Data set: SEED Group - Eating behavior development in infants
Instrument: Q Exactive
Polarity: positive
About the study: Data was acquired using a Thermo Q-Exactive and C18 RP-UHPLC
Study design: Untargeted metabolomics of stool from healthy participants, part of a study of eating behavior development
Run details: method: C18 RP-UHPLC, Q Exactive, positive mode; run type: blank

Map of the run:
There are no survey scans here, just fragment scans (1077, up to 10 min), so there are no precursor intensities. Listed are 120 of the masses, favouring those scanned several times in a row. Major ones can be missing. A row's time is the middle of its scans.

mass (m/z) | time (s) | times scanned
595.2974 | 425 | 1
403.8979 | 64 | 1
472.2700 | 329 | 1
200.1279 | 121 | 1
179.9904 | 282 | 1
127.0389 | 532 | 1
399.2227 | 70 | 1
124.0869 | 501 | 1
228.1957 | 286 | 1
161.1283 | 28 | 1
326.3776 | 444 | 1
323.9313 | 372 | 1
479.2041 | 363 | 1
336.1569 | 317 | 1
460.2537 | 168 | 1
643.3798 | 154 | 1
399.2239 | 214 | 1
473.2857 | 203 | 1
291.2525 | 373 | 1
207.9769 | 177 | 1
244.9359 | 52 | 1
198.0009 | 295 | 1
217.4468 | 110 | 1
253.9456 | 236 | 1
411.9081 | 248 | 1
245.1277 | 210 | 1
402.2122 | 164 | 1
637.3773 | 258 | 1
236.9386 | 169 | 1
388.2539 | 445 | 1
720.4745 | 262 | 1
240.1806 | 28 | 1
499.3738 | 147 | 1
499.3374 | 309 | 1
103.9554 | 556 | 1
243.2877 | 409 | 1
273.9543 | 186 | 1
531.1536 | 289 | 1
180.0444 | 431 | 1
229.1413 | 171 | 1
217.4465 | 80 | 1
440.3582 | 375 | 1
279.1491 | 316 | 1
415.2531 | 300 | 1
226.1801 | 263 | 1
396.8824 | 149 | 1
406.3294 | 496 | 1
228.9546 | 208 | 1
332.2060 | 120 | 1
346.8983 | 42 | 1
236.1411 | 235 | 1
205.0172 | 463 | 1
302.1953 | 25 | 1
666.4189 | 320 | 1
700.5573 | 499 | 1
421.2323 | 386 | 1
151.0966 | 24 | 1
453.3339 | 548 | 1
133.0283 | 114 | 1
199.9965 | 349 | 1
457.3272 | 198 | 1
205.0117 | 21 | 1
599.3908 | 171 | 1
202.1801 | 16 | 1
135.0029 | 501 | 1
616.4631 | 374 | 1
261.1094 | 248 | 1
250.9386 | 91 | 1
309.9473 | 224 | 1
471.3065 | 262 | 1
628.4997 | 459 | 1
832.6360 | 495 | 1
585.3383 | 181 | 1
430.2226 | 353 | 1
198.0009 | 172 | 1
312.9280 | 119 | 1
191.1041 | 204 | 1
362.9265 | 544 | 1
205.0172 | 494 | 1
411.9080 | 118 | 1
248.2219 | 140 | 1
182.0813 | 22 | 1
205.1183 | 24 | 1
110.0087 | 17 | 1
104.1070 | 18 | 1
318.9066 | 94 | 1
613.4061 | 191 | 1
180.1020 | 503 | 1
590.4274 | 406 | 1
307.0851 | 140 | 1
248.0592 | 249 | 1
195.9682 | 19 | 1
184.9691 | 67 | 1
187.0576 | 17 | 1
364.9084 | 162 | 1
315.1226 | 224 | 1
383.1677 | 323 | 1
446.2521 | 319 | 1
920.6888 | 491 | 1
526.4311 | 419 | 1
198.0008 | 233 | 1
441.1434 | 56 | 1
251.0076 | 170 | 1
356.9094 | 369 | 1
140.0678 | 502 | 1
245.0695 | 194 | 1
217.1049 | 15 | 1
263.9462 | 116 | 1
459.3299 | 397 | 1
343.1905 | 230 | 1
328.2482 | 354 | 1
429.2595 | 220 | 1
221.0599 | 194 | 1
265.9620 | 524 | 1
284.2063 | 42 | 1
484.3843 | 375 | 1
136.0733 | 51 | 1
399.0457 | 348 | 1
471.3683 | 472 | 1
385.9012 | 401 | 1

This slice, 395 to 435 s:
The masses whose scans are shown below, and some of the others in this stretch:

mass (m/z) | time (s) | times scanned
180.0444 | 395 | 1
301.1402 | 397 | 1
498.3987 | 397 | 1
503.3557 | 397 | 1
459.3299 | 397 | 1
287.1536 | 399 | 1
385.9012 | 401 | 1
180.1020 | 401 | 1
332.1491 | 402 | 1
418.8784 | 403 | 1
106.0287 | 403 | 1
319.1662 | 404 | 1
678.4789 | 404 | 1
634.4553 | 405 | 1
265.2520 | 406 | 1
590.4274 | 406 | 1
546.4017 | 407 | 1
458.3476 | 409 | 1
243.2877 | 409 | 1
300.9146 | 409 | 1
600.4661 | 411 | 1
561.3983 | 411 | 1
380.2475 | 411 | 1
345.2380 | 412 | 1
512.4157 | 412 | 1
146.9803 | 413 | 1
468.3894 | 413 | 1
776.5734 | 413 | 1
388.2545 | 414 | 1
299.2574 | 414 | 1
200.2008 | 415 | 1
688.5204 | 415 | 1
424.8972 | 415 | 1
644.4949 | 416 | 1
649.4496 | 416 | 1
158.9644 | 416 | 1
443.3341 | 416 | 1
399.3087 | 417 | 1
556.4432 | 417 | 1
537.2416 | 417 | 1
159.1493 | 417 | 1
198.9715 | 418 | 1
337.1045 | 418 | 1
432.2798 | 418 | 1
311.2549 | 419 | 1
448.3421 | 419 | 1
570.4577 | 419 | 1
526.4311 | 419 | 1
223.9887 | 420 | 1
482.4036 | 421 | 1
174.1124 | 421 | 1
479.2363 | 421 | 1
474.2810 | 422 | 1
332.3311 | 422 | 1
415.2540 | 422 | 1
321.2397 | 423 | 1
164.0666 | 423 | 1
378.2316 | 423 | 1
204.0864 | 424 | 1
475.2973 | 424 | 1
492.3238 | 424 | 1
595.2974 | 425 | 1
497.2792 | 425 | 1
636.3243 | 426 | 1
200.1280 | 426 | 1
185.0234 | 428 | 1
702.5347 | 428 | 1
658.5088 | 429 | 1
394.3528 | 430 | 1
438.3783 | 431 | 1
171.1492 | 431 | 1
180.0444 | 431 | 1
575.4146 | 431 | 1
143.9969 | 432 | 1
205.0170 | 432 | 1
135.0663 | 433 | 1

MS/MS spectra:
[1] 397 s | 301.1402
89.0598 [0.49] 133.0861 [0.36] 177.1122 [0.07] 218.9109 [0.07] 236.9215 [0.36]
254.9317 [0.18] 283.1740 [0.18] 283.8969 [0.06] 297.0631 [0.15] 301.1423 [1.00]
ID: Tentative composition C16H22NaO4+. Another ion of the same compound would help confirm this.

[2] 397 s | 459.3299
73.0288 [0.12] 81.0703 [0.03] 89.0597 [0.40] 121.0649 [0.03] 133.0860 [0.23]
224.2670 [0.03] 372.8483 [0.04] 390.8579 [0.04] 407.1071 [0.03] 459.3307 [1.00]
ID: Small ions: 133.0860 C6H13O3+, 121.0649 C8H9O+, 89.0597 C4H9O2+, 81.0703 C6H9+, 73.0288 C3H5O2+. Possible markers: 133.0860 (polyethylene glycol unit), 89.0597 (polyethylene glycol unit). Formula: undetermined. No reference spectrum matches.

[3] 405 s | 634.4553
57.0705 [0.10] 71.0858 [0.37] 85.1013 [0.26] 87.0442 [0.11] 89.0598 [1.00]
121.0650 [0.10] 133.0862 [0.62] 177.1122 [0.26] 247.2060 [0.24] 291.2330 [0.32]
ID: [M+NH4]+ of C33H60O10; best candidate, uncertain: Nonoxynol-9, CCCCCCCCCc1ccc(OCCOCCOCCOCCOCCOCCOCCOCCOCCO)cc1. (p = 0.52).
Ranked candidates for C33H60O10 [M+NH4]+:
- Nonoxynol-9, CCCCCCCCCc1ccc(OCCOCCOCCOCCOCCOCCOCCOCCOCCO)cc1 0.52
- CCCCCCC(C)(C)c1ccc(OCCOCCOCCOCCOCCOCCOCCOCCOCCO)cc1 0.08
- CCC(C)CC(C)(CC)c1ccc(OCCOCCOCCOCCOCCOCCOCCOCCOCCO)cc1 0.06
- CCC(C)CCC(CC)c1ccc(OCCOCCOCCOCCOCCOCCOCCOCCOCCO)cc1 0.06
- none of these 0.28
Fragment ions:
- m/z 247.2060 C17H27O+
- m/z 177.1122 C8H17O4+
- m/z 133.0862 C6H13O3+
- m/z 121.0650 C8H9O+
- m/z 89.0598 C4H9O2+
- m/z 87.0442 C4H7O2+
- m/z 85.1013 C6H13+
- m/z 71.0858 C5H11+
- m/z 57.0705 C4H9+

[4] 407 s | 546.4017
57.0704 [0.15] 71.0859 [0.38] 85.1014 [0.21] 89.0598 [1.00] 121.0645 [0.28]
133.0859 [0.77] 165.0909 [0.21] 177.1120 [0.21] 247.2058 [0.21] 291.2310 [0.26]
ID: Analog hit: Nonoxynol-9 | CCCCCCCCCc1ccc(OCCOCCOCCOCCOCCOCCOCCOCCOCCO)cc1 | [M+NH4]+ | delta -88.0524 | -C4H8O2. Likely C29H52O8, observed as [M+NH4]+. The link is tentative.
Fragment ions:
- m/z 291.2310 C19H31O2+
- m/z 247.2058 C17H27O+
- m/z 165.0909 C10H13O2+
- m/z 121.0645 C8H9O+
- m/z 85.1014 C6H13+
- m/z 71.0859 C5H11+
- m/z 57.0704 C4H9+

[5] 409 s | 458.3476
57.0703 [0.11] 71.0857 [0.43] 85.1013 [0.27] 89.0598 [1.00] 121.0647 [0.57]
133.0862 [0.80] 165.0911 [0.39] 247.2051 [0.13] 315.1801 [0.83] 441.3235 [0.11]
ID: Ion formula C25H48NO6+; adduct and structure open. (p = 1.00). Likely class: Benzene and substituted derivatives.
Fragment ions:
- m/z 315.1801 C16H27O6+
- m/z 247.2051 C17H27O+
- m/z 165.0911 C10H13O2+
- m/z 121.0647 C8H9O+
- m/z 85.1013 C6H13+
- m/z 71.0857 C5H11+
- m/z 57.0703 C4H9+

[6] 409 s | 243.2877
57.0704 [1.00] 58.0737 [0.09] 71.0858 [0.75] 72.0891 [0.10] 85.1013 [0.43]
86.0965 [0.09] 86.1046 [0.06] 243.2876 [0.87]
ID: Ion formula C16H36N+; adduct and structure open. (p = 0.92) Likely class: Organonitrogen compounds. What was isolated is the M+1 isotope of that ion.

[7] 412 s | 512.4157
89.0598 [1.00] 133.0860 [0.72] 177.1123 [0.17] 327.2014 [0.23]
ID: Ion C26H58NO8+, likely [M+NH4]+ of C26H54O8; structure open. (p = 0.96). Likely class: Organooxygen compounds.
Fragment ions:
- m/z 327.2014 C14H31O8+
- m/z 177.1123 C8H17O4+
- m/z 133.0860 C6H13O3+
- m/z 89.0598 C4H9O2+

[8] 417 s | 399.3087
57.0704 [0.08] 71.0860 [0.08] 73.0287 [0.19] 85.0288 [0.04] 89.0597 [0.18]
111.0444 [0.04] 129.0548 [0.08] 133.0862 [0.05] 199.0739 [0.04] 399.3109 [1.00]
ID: Small ions: 133.0862 C6H13O3+, 129.0548 C6H9O3+, 111.0444 C6H7O2+, 89.0597 C4H9O2+, 85.0288 C4H5O2+, 73.0287 C3H5O2+, 71.0860 C5H11+. Possible markers: 133.0862 (polyethylene glycol unit), 89.0597 (polyethylene glycol unit). Formula: undetermined. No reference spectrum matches.

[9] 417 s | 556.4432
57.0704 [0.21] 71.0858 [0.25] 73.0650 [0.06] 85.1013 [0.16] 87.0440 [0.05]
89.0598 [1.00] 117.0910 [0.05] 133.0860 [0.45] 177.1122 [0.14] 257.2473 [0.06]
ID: Likely Octaethylene glycol monododecyl ether, CCCCCCCCCCCCOCCOCCOCCOCCOCCOCCOCCOCCO or a close isomer (C28H58O9, [M+NH4]+). (p = 0.74). Likely class: Organooxygen compounds.
Fragment ions:
- m/z 257.2473 C16H33O2+
- m/z 177.1122 C8H17O4+
- m/z 133.0860 C6H13O3+
- m/z 117.0910 C6H13O2+
- m/z 89.0598 C4H9O2+
- m/z 87.0440 C4H7O2+
- m/z 85.1013 C6H13+
- m/z 73.0650 C4H9O+
- m/z 71.0858 C5H11+
- m/z 57.0704 C4H9+

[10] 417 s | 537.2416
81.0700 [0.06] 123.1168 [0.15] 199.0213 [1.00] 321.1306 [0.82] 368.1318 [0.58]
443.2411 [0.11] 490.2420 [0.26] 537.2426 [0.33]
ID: Small ions: 123.1168 C9H15+, 81.0700 C6H9+. Formula: undetermined. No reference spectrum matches.

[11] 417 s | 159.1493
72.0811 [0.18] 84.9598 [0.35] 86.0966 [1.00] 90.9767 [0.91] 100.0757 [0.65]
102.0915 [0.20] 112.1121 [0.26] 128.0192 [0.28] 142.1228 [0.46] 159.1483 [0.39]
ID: Ion C8H19N2O+, likely [M+H]+ of C8H18N2O; structure open. (p = 0.93). Likely class: Carboxylic acids and derivatives.
Fragment ions:
- m/z 159.1483 C8H19N2O+ precursor
- m/z 142.1228 C8H16NO+ (NH3 lost)
- m/z 112.1121 C7H14N+ (CH5NO lost)
- m/z 102.0915 C5H12NO+ (C3H7N lost)
- m/z 100.0757 C5H10NO+ (C3H9N lost)
- m/z 86.0966 C5H12N+ (C3H7NO lost)
- m/z 72.0811 C4H10N+ (C4H9NO lost)

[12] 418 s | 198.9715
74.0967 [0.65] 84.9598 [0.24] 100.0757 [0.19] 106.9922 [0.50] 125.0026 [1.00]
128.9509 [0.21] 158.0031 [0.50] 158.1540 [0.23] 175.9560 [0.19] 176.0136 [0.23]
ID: Formula: undetermined. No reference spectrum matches.

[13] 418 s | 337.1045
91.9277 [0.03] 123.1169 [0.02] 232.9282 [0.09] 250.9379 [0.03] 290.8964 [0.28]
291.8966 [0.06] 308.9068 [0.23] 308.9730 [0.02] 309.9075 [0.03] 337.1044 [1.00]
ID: Ion formula C18H18NaO5+; adduct and structure open. Another ion of the same compound would help confirm this.

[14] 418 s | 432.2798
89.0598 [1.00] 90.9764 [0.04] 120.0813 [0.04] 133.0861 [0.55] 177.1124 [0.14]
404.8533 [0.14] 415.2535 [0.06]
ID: [M+NH4]+ of C18H38O10, probably Nonaethylene glycol, OCCOCCOCCOCCOCCOCCOCCOCCOCCO. (p = 0.86). Likely class: Organooxygen compounds.
Ranked candidates for C18H38O10 [M+NH4]+:
- Nonaethylene glycol, OCCOCCOCCOCCOCCOCCOCCOCCOCCO 0.86
- none of these 0.14
Fragment ions:
- m/z 415.2535 C18H39O10+ (NH3 lost)
- m/z 177.1124 C8H17O4+
- m/z 133.0861 C6H13O3+
- m/z 89.0598 C4H9O2+

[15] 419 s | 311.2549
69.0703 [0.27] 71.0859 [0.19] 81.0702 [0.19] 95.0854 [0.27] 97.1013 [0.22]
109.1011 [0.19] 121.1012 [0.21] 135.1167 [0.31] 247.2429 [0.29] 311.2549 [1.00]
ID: Small ions: 109.1011 C8H13+, 97.1013 C7H13+, 95.0854 C7H11+, 81.0702 C6H9+, 71.0859 C5H11+, 69.0703 C5H9+. Formula: undetermined. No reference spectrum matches.

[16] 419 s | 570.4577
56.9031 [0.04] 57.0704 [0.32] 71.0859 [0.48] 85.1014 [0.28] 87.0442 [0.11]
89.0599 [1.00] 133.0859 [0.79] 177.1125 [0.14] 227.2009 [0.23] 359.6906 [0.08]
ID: Tentatively CCCCCCCCCCCCCOCCOCCOCCOCCOCCOCCOCCOCCO or a related isomer (C29H60O9, [M+NH4]+). (p = 0.53). Likely class: Organooxygen compounds.
Ranked candidates for C29H60O9 [M+NH4]+:
- CCCCCCCCCCCCCOCCOCCOCCOCCOCCOCCOCCOCCO 0.33
- CC(C)CCCCCCCCCCOCCOCCOCCOCCOCCOCCOCCOCCO 0.05
- CCCCCCCCCCCC(C)OCCOCCOCCOCCOCCOCCOCCOCCO 0.04
- none of these 0.58
Fragment ions:
- m/z 227.2009 C14H27O2+
- m/z 177.1125 C8H17O4+
- m/z 133.0859 C6H13O3+
- m/z 89.0599 C4H9O2+
- m/z 87.0442 C4H7O2+
- m/z 85.1014 C6H13+
- m/z 71.0859 C5H11+
- m/z 57.0704 C4H9+

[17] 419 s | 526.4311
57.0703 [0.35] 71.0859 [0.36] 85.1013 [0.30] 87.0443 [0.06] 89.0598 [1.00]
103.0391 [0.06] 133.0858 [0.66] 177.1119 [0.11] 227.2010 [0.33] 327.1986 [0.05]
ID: Tentatively CCCCCCCCCCCCCOCCOCCOCCOCCOCCOCCOCCO or a related isomer (C27H56O8, [M+NH4]+). (p = 0.59). Likely class: Organooxygen compounds.
Fragment ions:
- m/z 227.2010 C14H27O2+
- m/z 103.0391 C4H7O3+
- m/z 87.0443 C4H7O2+
- m/z 85.1013 C6H13+
- m/z 71.0859 C5H11+
- m/z 57.0703 C4H9+

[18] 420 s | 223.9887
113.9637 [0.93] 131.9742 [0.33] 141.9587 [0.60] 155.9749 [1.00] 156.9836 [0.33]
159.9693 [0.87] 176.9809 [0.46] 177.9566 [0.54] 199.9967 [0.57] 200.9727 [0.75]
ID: Reads as inorganic or metal-containing ion. (p = 0.80)

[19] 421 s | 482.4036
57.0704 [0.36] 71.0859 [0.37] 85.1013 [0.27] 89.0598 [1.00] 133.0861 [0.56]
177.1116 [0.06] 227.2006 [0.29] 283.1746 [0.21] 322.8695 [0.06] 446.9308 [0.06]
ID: Ion C25H56NO7+, likely [M+NH4]+ of C25H52O7; structure open. (p = 0.96). Likely class: Organooxygen compounds.
Fragment ions:
- m/z 283.1746 C12H27O7+
- m/z 227.2006 C14H27O2+
- m/z 85.1013 C6H13+
- m/z 71.0859 C5H11+
- m/z 57.0704 C4H9+

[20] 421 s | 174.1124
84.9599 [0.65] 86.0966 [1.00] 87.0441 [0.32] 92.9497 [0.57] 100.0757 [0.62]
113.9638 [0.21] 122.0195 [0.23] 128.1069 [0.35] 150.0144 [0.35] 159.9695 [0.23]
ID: Ion C8H16NO3+, likely [M+H]+ of C8H15NO3; structure open.

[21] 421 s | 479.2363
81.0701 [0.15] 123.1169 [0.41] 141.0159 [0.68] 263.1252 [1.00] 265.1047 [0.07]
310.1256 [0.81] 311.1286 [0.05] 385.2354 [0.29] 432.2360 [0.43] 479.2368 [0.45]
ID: Ion C22H36N2NaO8+, likely [M+Na]+ of C22H36N2O8; structure open. (p = 0.93). Likely class: Prenol lipids.
Fragment ions:
- m/z 479.2368 C22H36N2NaO8+ precursor
- m/z 310.1256 C13H21NNaO6+
- m/z 265.1047 C12H18NaO5+
- m/z 263.1252 C13H20NaO4+
- m/z 141.0159 C4H6NaO4+
- m/z 123.1169 C9H15+
- m/z 81.0701 C6H9+

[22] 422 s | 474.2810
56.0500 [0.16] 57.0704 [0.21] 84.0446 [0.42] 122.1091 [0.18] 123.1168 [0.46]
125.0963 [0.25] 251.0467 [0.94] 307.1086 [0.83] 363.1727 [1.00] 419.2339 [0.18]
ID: Comes out with scan 21, and the two masses fit one molecule, C22H36N2O8, as [M+Na]+ there and [M+NH4]+ here. So this ion is probably C22H40N3O8+.

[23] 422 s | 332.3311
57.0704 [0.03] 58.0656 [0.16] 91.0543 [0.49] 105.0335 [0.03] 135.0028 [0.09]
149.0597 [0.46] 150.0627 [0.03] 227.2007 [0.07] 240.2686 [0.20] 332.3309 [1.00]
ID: Tentatively dodecyl-[(4-ethylphenyl)methyl]-dimethylazanium, CCCCCCCCCCCC[N+](C)(C)Cc1ccc(CC)cc1 or a related isomer (C23H42N, [M]+). (p = 0.67). Likely class: Benzene and substituted derivatives. A better scan would help confirm this.
Fragment ions:
- m/z 332.3309 C23H42N+ precursor
- m/z 240.2686 C16H34N+ (C7H8 lost)
- m/z 91.0543 C7H7+
- m/z 58.0656 C3H8N+
- m/z 57.0704 C4H9+

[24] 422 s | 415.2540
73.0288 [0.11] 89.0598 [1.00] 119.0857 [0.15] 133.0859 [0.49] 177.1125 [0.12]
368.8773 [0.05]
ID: [M+H]+ of C18H38O10, probably Nonaethylene glycol, OCCOCCOCCOCCOCCOCCOCCOCCOCCO. (p = 0.88). Likely class: Organooxygen compounds.
Ranked candidates for C18H38O10 [M+H]+:
- Nonaethylene glycol, OCCOCCOCCOCCOCCOCCOCCOCCOCCO 0.88
- none of these 0.12
Fragment ions:
- m/z 177.1125 C8H17O4+
- m/z 133.0859 C6H13O3+
- m/z 119.0857 C9H11+
- m/z 89.0598 C4H9O2+
- m/z 73.0288 C3H5O2+

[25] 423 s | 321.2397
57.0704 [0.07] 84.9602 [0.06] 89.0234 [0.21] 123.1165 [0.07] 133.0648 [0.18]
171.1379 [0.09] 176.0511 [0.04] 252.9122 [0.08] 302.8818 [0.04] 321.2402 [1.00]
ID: Ion formula C18H34NaO3+; adduct and structure open. Another ion of the same compound would help confirm this.

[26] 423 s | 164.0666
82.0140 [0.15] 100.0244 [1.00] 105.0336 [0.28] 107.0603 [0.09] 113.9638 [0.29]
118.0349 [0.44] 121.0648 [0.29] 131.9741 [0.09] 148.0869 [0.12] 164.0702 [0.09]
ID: Formula: undetermined. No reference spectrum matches.

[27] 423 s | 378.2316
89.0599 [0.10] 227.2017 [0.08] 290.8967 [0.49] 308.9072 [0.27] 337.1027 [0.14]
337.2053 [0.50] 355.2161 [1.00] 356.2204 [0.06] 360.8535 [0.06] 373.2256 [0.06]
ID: Small ions: 89.0599 C4H9O2+. Formula: undetermined. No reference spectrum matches.

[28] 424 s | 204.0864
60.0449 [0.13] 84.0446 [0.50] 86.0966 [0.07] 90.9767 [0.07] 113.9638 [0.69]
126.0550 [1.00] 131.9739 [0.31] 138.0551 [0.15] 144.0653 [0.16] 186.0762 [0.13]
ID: Tentatively N-acetylglucosamine, CC(=O)NC1C(O)OC(CO)C(O)C1O or a related isomer (C8H15NO6, [M+H-H2O]+). (p = 0.70). Likely class: Organooxygen compounds.
Ranked candidates for C8H15NO6 [M+H-H2O]+:
- N-acetylglucosamine, CC(=O)NC1C(O)OC(CO)C(O)C1O 0.37
- N-Acetyl-D-Mannosamine, CC(=O)NC(C=O)C(O)C(O)C(O)CO 0.05
- none of these 0.58
Fragment ions:
- m/z 186.0762 C8H12NO4+ (H2O lost)
- m/z 144.0653 C6H10NO3+ (C2H4O2 lost)
- m/z 138.0551 C7H8NO2+
- m/z 126.0550 C6H8NO2+ (C2H6O3 lost)
- m/z 86.0966 C5H12N+
- m/z 84.0446 C4H6NO+
- m/z 60.0449 C2H6NO+

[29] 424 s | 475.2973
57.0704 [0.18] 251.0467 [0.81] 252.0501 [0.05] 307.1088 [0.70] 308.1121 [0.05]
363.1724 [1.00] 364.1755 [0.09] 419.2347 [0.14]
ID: Ion C28H44O4P+, likely [M+H]+ of C28H43O4P; structure open. (p = 0.90). Likely class: Organic phosphoric acids and derivatives.
Fragment ions:
- m/z 419.2347 C24H36O4P+ (C4H8 lost)
- m/z 363.1724 C20H28O4P+
- m/z 307.1088 C16H20O4P+
- m/z 251.0467 C12H12O4P+
- m/z 57.0704 C4H9+

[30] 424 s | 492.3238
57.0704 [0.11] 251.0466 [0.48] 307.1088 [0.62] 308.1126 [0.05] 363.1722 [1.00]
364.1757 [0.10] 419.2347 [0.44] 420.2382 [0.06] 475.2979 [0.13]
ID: Comes out with scan 29, and the two masses fit one molecule, C28H43O4P, as [M+H]+ there and [M+NH4]+ here. [M+NH4]+ of C28H43O4P; best candidate, uncertain: bis(2,4-ditert-butylphenyl) hydrogen phosphate, CC(C)(C)c1ccc(OP(=O)(O)Oc2ccc(C(C)(C)C)cc2C(C)(C)C)c(C(C)(C)C)c1. (p = 0.64). Likely class: Organic phosphoric acids and derivatives.
Ranked candidates for C28H43O4P [M+NH4]+:
- bis(2,4-ditert-butylphenyl) hydrogen phosphate, CC(C)(C)c1ccc(OP(=O)(O)Oc2ccc(C(C)(C)C)cc2C(C)(C)C)c(C(C)(C)C)c1 0.64
- bis(2,6-ditert-butylphenyl) hydrogen phosphate, CC(C)(C)c1cccc(C(C)(C)C)c1OP(=O)(O)Oc1c(C(C)(C)C)cccc1C(C)(C)C 0.04
- bis(3,5-ditert-butylphenyl) hydrogen phosphate, CC(C)(C)c1cc(OP(=O)(O)Oc2cc(C(C)(C)C)cc(C(C)(C)C)c2)cc(C(C)(C)C)c1 0.03
- none of these 0.29
Fragment ions:
- m/z 475.2979 C28H44O4P+ (NH3 lost)
- m/z 419.2347 C24H36O4P+ (C4H11N lost)
- m/z 363.1722 C20H28O4P+
- m/z 307.1088 C16H20O4P+
- m/z 251.0466 C12H12O4P+
- m/z 57.0704 C4H9+

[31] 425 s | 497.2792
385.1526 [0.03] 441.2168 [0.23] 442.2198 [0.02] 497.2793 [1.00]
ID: Comes out with scan 30, and the two masses fit one molecule, C28H43O4P, as [M+NH4]+ there and [M+Na]+ here. [M+Na]+ of C28H43O4P; best candidate, uncertain: bis(2,4-ditert-butylphenyl) hydrogen phosphate, CC(C)(C)c1ccc(OP(=O)(O)Oc2ccc(C(C)(C)C)cc2C(C)(C)C)c(C(C)(C)C)c1. (p = 0.59). Likely class: Organic phosphoric acids and derivatives. Another ion of the same compound would help confirm this.
Fragment ions:
- m/z 497.2793 C28H43NaO4P+ precursor
- m/z 441.2168 C24H35NaO4P+ (C4H8 lost)

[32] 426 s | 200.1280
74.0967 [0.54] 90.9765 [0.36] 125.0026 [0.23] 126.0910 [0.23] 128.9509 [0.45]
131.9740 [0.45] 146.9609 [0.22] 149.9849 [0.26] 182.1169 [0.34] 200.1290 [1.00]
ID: Ion formula C10H18NO3+; adduct and structure open.

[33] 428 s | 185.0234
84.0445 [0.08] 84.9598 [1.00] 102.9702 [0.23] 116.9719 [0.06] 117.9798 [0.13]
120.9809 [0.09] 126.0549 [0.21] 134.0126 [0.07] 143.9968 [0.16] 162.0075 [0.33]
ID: Likely calcium adduct ion: CaC5H9N2O3+. (p = 0.93)

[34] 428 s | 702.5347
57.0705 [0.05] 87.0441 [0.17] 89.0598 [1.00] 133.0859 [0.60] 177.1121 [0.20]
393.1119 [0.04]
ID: Tentative composition C35H76NO12+. (p = 0.58).
Ranked candidates for C35H72O12 [M+NH4]+:
- CCCCCCCCCCCCCOCCOCCOCCOCCOCCOCCOCCOCCOCCOCCOCCO 0.41
- none of these 0.59
Fragment ions:
- m/z 177.1121 C8H17O4+
- m/z 133.0859 C6H13O3+
- m/z 89.0598 C4H9O2+
- m/z 87.0441 C4H7O2+
- m/z 57.0705 C4H9+

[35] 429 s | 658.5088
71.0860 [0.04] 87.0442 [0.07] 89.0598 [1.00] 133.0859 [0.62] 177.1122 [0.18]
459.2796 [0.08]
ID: Ion C33H72NO11+, likely [M+NH4]+ of C33H68O11; structure open. (p = 0.78). Likely class: Organooxygen compounds.
Ranked candidates for C33H68O11 [M+NH4]+:
- C13-Alcohol-10-ethoxylate, CCCCCCCCCCCCCOCCOCCOCCOCCOCCOCCOCCOCCOCCOCCO 0.23
- CCCCCCCCCCCC(C)OCCOCCOCCOCCOCCOCCOCCOCCOCCOCCO 0.20
- CC(C)CCCCCCCCCCOCCOCCOCCOCCOCCOCCOCCOCCOCCOCCO 0.05
- none of these 0.52
Fragment ions:
- m/z 459.2796 C20H43O11+
- m/z 177.1122 C8H17O4+
- m/z 133.0859 C6H13O3+
- m/z 89.0598 C4H9O2+
- m/z 87.0442 C4H7O2+
- m/z 71.0860 C5H11+

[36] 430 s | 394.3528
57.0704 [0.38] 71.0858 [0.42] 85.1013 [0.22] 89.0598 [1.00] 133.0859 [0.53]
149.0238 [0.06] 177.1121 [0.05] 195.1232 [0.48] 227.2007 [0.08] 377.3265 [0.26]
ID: Ion C21H48NO5+, likely [M+NH4]+ of C21H44O5; structure open. (p = 0.98). Likely class: Organooxygen compounds.
Fragment ions:
- m/z 377.3265 C21H45O5+ (NH3 lost)
- m/z 195.1232 C8H19O5+
- m/z 85.1013 C6H13+
- m/z 71.0858 C5H11+
- m/z 57.0704 C4H9+

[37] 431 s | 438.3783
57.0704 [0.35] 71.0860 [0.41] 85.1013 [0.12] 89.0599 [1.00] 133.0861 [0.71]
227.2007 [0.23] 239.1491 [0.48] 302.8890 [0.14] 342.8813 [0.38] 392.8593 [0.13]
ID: Ion C23H52NO6+, likely [M+NH4]+ of C23H48O6; structure open. (p = 0.95). Likely class: Organooxygen compounds.
Fragment ions:
- m/z 239.1491 C10H23O6+
- m/z 227.2007 C14H27O2+
- m/z 85.1013 C6H13+
- m/z 71.0860 C5H11+
- m/z 57.0704 C4H9+

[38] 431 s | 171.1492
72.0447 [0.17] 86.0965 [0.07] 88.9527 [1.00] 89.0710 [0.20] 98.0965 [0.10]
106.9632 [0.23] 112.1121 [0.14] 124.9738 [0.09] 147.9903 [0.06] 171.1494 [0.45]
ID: Tentative composition C9H19N2O+. Some main peaks are unassigned, so the spectrum may be mixed.

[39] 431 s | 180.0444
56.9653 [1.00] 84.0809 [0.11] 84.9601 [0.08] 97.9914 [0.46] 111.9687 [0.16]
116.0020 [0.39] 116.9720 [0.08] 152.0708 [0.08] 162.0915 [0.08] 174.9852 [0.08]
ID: Likely calcium adduct ion: CaC6H10N3O+. (p = 0.52)

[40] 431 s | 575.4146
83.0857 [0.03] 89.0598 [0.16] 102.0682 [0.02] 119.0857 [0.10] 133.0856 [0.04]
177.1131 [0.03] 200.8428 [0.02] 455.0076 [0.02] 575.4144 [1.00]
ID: Tentative composition C29H60NaO9+. Another ion of the same compound would help confirm this. (p = 0.58).
Fragment ions:
- m/z 575.4144 C29H60NaO9+ precursor
- m/z 177.1131 C8H17O4+
- m/z 133.0856 C6H13O3+
- m/z 119.0857 C9H11+
- m/z 89.0598 C4H9O2+
- m/z 83.0857 C6H11+

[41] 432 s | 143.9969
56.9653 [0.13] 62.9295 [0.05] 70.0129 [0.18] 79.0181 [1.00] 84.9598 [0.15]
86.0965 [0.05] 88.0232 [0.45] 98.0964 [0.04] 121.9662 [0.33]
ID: Reads as inorganic or metal-containing ion. A better scan would help confirm this. (p = 0.78)

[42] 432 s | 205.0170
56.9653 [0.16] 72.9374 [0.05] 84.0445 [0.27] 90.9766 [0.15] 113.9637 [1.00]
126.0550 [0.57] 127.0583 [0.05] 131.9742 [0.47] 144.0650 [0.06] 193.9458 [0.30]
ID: Formula: undetermined. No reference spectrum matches.

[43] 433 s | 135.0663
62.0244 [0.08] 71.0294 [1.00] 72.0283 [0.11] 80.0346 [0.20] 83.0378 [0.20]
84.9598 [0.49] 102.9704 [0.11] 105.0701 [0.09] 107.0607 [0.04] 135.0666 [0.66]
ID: Tentative composition C6H7N4+.

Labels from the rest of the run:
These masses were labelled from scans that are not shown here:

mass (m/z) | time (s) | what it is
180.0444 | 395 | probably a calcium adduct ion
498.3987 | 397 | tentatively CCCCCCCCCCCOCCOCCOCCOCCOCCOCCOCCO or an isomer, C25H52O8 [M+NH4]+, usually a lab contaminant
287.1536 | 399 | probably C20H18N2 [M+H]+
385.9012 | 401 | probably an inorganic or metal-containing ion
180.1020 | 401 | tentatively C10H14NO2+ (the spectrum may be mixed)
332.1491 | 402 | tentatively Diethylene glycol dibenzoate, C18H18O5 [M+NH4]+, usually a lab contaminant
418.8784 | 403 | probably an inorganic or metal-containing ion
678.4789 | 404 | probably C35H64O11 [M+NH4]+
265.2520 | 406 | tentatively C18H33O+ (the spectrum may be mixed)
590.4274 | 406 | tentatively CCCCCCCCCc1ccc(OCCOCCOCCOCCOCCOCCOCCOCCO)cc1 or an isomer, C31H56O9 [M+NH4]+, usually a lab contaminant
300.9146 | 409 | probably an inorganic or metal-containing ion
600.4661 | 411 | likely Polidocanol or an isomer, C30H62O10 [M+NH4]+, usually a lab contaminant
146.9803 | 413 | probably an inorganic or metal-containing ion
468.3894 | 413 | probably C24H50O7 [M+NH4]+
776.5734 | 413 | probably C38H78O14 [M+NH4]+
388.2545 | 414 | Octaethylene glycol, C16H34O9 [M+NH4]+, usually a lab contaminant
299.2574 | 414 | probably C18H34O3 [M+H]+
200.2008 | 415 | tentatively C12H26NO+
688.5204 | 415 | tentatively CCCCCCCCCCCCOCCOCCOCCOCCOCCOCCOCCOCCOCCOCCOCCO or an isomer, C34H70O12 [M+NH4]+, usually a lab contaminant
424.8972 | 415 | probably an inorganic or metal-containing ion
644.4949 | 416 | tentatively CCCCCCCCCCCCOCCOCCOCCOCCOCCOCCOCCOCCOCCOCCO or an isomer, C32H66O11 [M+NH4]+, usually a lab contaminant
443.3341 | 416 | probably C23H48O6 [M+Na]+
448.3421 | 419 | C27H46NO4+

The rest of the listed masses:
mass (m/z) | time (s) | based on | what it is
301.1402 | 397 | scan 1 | tentatively C16H22NaO4+
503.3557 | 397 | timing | probably [M+Na]+ of the molecule that gives 498.3987 (tentatively CCCCCCCCCCCOCCOCCOCCOCCOCCOCCOCCO or an isomer), usually a lab contaminant
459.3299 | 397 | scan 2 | unknown
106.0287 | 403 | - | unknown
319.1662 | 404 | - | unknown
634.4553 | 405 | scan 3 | tentatively Nonoxynol-9, C33H60O10 [M+NH4]+, usually a lab contaminant
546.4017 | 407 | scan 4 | probably C29H52O8 [M+NH4]+
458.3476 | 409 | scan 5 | C25H48NO6+
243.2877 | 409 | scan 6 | perhaps an isotope peak of C16H36N+
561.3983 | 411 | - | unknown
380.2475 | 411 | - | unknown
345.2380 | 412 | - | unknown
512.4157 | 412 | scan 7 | probably C26H54O8 [M+NH4]+
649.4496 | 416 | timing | probably [M+Na]+ of the molecule that gives 644.4949 (tentatively CCCCCCCCCCCCOCCOCCOCCOCCOCCOCCOCCOCCOCCOCCO or an isomer), usually a lab contaminant
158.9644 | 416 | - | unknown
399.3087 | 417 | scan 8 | unknown
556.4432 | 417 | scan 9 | likely Octaethylene glycol monododecyl ether or an isomer, C28H58O9 [M+NH4]+, usually a lab contaminant
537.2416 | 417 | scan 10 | unknown
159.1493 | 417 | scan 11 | probably C8H18N2O [M+H]+
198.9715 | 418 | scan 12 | unknown
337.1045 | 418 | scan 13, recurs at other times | probably C18H18NaO5+ (perhaps background, or a peak's tail)
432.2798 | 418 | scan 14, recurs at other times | likely Nonaethylene glycol, C18H38O10 [M+NH4]+, usually a lab contaminant (perhaps background, or a peak's tail)
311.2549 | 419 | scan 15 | unknown
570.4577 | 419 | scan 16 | tentatively CCCCCCCCCCCCCOCCOCCOCCOCCOCCOCCOCCOCCO or an isomer, C29H60O9 [M+NH4]+, usually a lab contaminant
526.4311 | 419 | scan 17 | tentatively CCCCCCCCCCCCCOCCOCCOCCOCCOCCOCCOCCO or an isomer, C27H56O8 [M+NH4]+, usually a lab contaminant
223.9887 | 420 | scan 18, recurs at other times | probably an inorganic or metal-containing ion (perhaps background, or a peak's tail)
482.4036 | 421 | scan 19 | probably C25H52O7 [M+NH4]+, in a PEG-type series, so probably a contaminant
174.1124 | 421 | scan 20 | probably C8H15NO3 [M+H]+
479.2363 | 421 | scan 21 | probably C22H36N2O8 [M+Na]+
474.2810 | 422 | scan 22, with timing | probably [M+NH4]+ of the molecule that gives 479.2363 (C22H36N2O8)
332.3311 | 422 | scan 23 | tentatively dodecyl-[(4-ethylphenyl)methyl]-dimethylazanium or an isomer, C23H42N [M]+, usually a lab contaminant
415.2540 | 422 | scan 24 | likely Nonaethylene glycol, C18H38O10 [M+H]+, usually a lab contaminant
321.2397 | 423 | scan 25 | probably C18H34NaO3+
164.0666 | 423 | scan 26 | unknown
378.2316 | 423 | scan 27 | unknown
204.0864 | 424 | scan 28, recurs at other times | tentatively N-acetylglucosamine or an isomer, C8H15NO6 [M+H-H2O]+ (perhaps background, or a peak's tail)
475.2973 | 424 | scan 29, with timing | probably [M+H]+ of the molecule that gives 492.3238 (C28H43O4P), usually a lab contaminant
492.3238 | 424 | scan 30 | tentatively bis(2,4-ditert-butylphenyl) hydrogen phosphate, C28H43O4P [M+NH4]+, usually a lab contaminant
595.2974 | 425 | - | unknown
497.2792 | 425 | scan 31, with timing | probably [M+Na]+ of the molecule that gives 492.3238 (C28H43O4P), usually a lab contaminant
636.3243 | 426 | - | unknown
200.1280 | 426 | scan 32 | probably C10H18NO3+
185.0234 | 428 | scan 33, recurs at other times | probably a calcium adduct ion (perhaps background, or a peak's tail)
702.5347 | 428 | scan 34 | tentatively C35H76NO12+
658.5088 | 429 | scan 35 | probably C33H68O11 [M+NH4]+
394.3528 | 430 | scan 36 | probably C21H44O5 [M+NH4]+, in a PEG-type series, so probably a contaminant
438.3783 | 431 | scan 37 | probably C23H48O6 [M+NH4]+, in a PEG-type series, so probably a contaminant
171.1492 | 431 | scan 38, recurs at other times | tentatively C9H19N2O+ (the spectrum may be mixed) (perhaps background, or a peak's tail)
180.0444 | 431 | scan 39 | probably a calcium adduct ion
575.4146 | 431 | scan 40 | tentatively C29H60NaO9+
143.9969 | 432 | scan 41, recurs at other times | probably an inorganic or metal-containing ion (perhaps background, or a peak's tail)
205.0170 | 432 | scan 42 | unknown
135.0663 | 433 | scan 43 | tentatively C6H7N4+

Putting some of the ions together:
- At 397 s, 2 masses probably come from one molecule, tentatively CCCCCCCCCCCOCCOCCOCCOCCOCCOCCOCCO or an isomer (C25H52O8), usually a lab contaminant: 498.3987 [M+NH4]+ and 503.3557 [M+Na]+.
- At 416 s, 2 masses probably come from one molecule, tentatively CCCCCCCCCCCCOCCOCCOCCOCCOCCOCCOCCOCCOCCOCCO or an isomer (C32H66O11), usually a lab contaminant: 644.4949 [M+NH4]+ and 649.4496 [M+Na]+.
- At 421 s, 2 masses probably come from one molecule, C22H36N2O8: 479.2363 [M+Na]+ and 474.2810 [M+NH4]+.
- At 424 s, 3 masses probably come from one molecule, tentatively bis(2,4-ditert-butylphenyl) hydrogen phosphate (C28H43O4P), usually a lab contaminant: 492.3238 [M+NH4]+, 475.2973 [M+H]+ and 497.2792 [M+Na]+.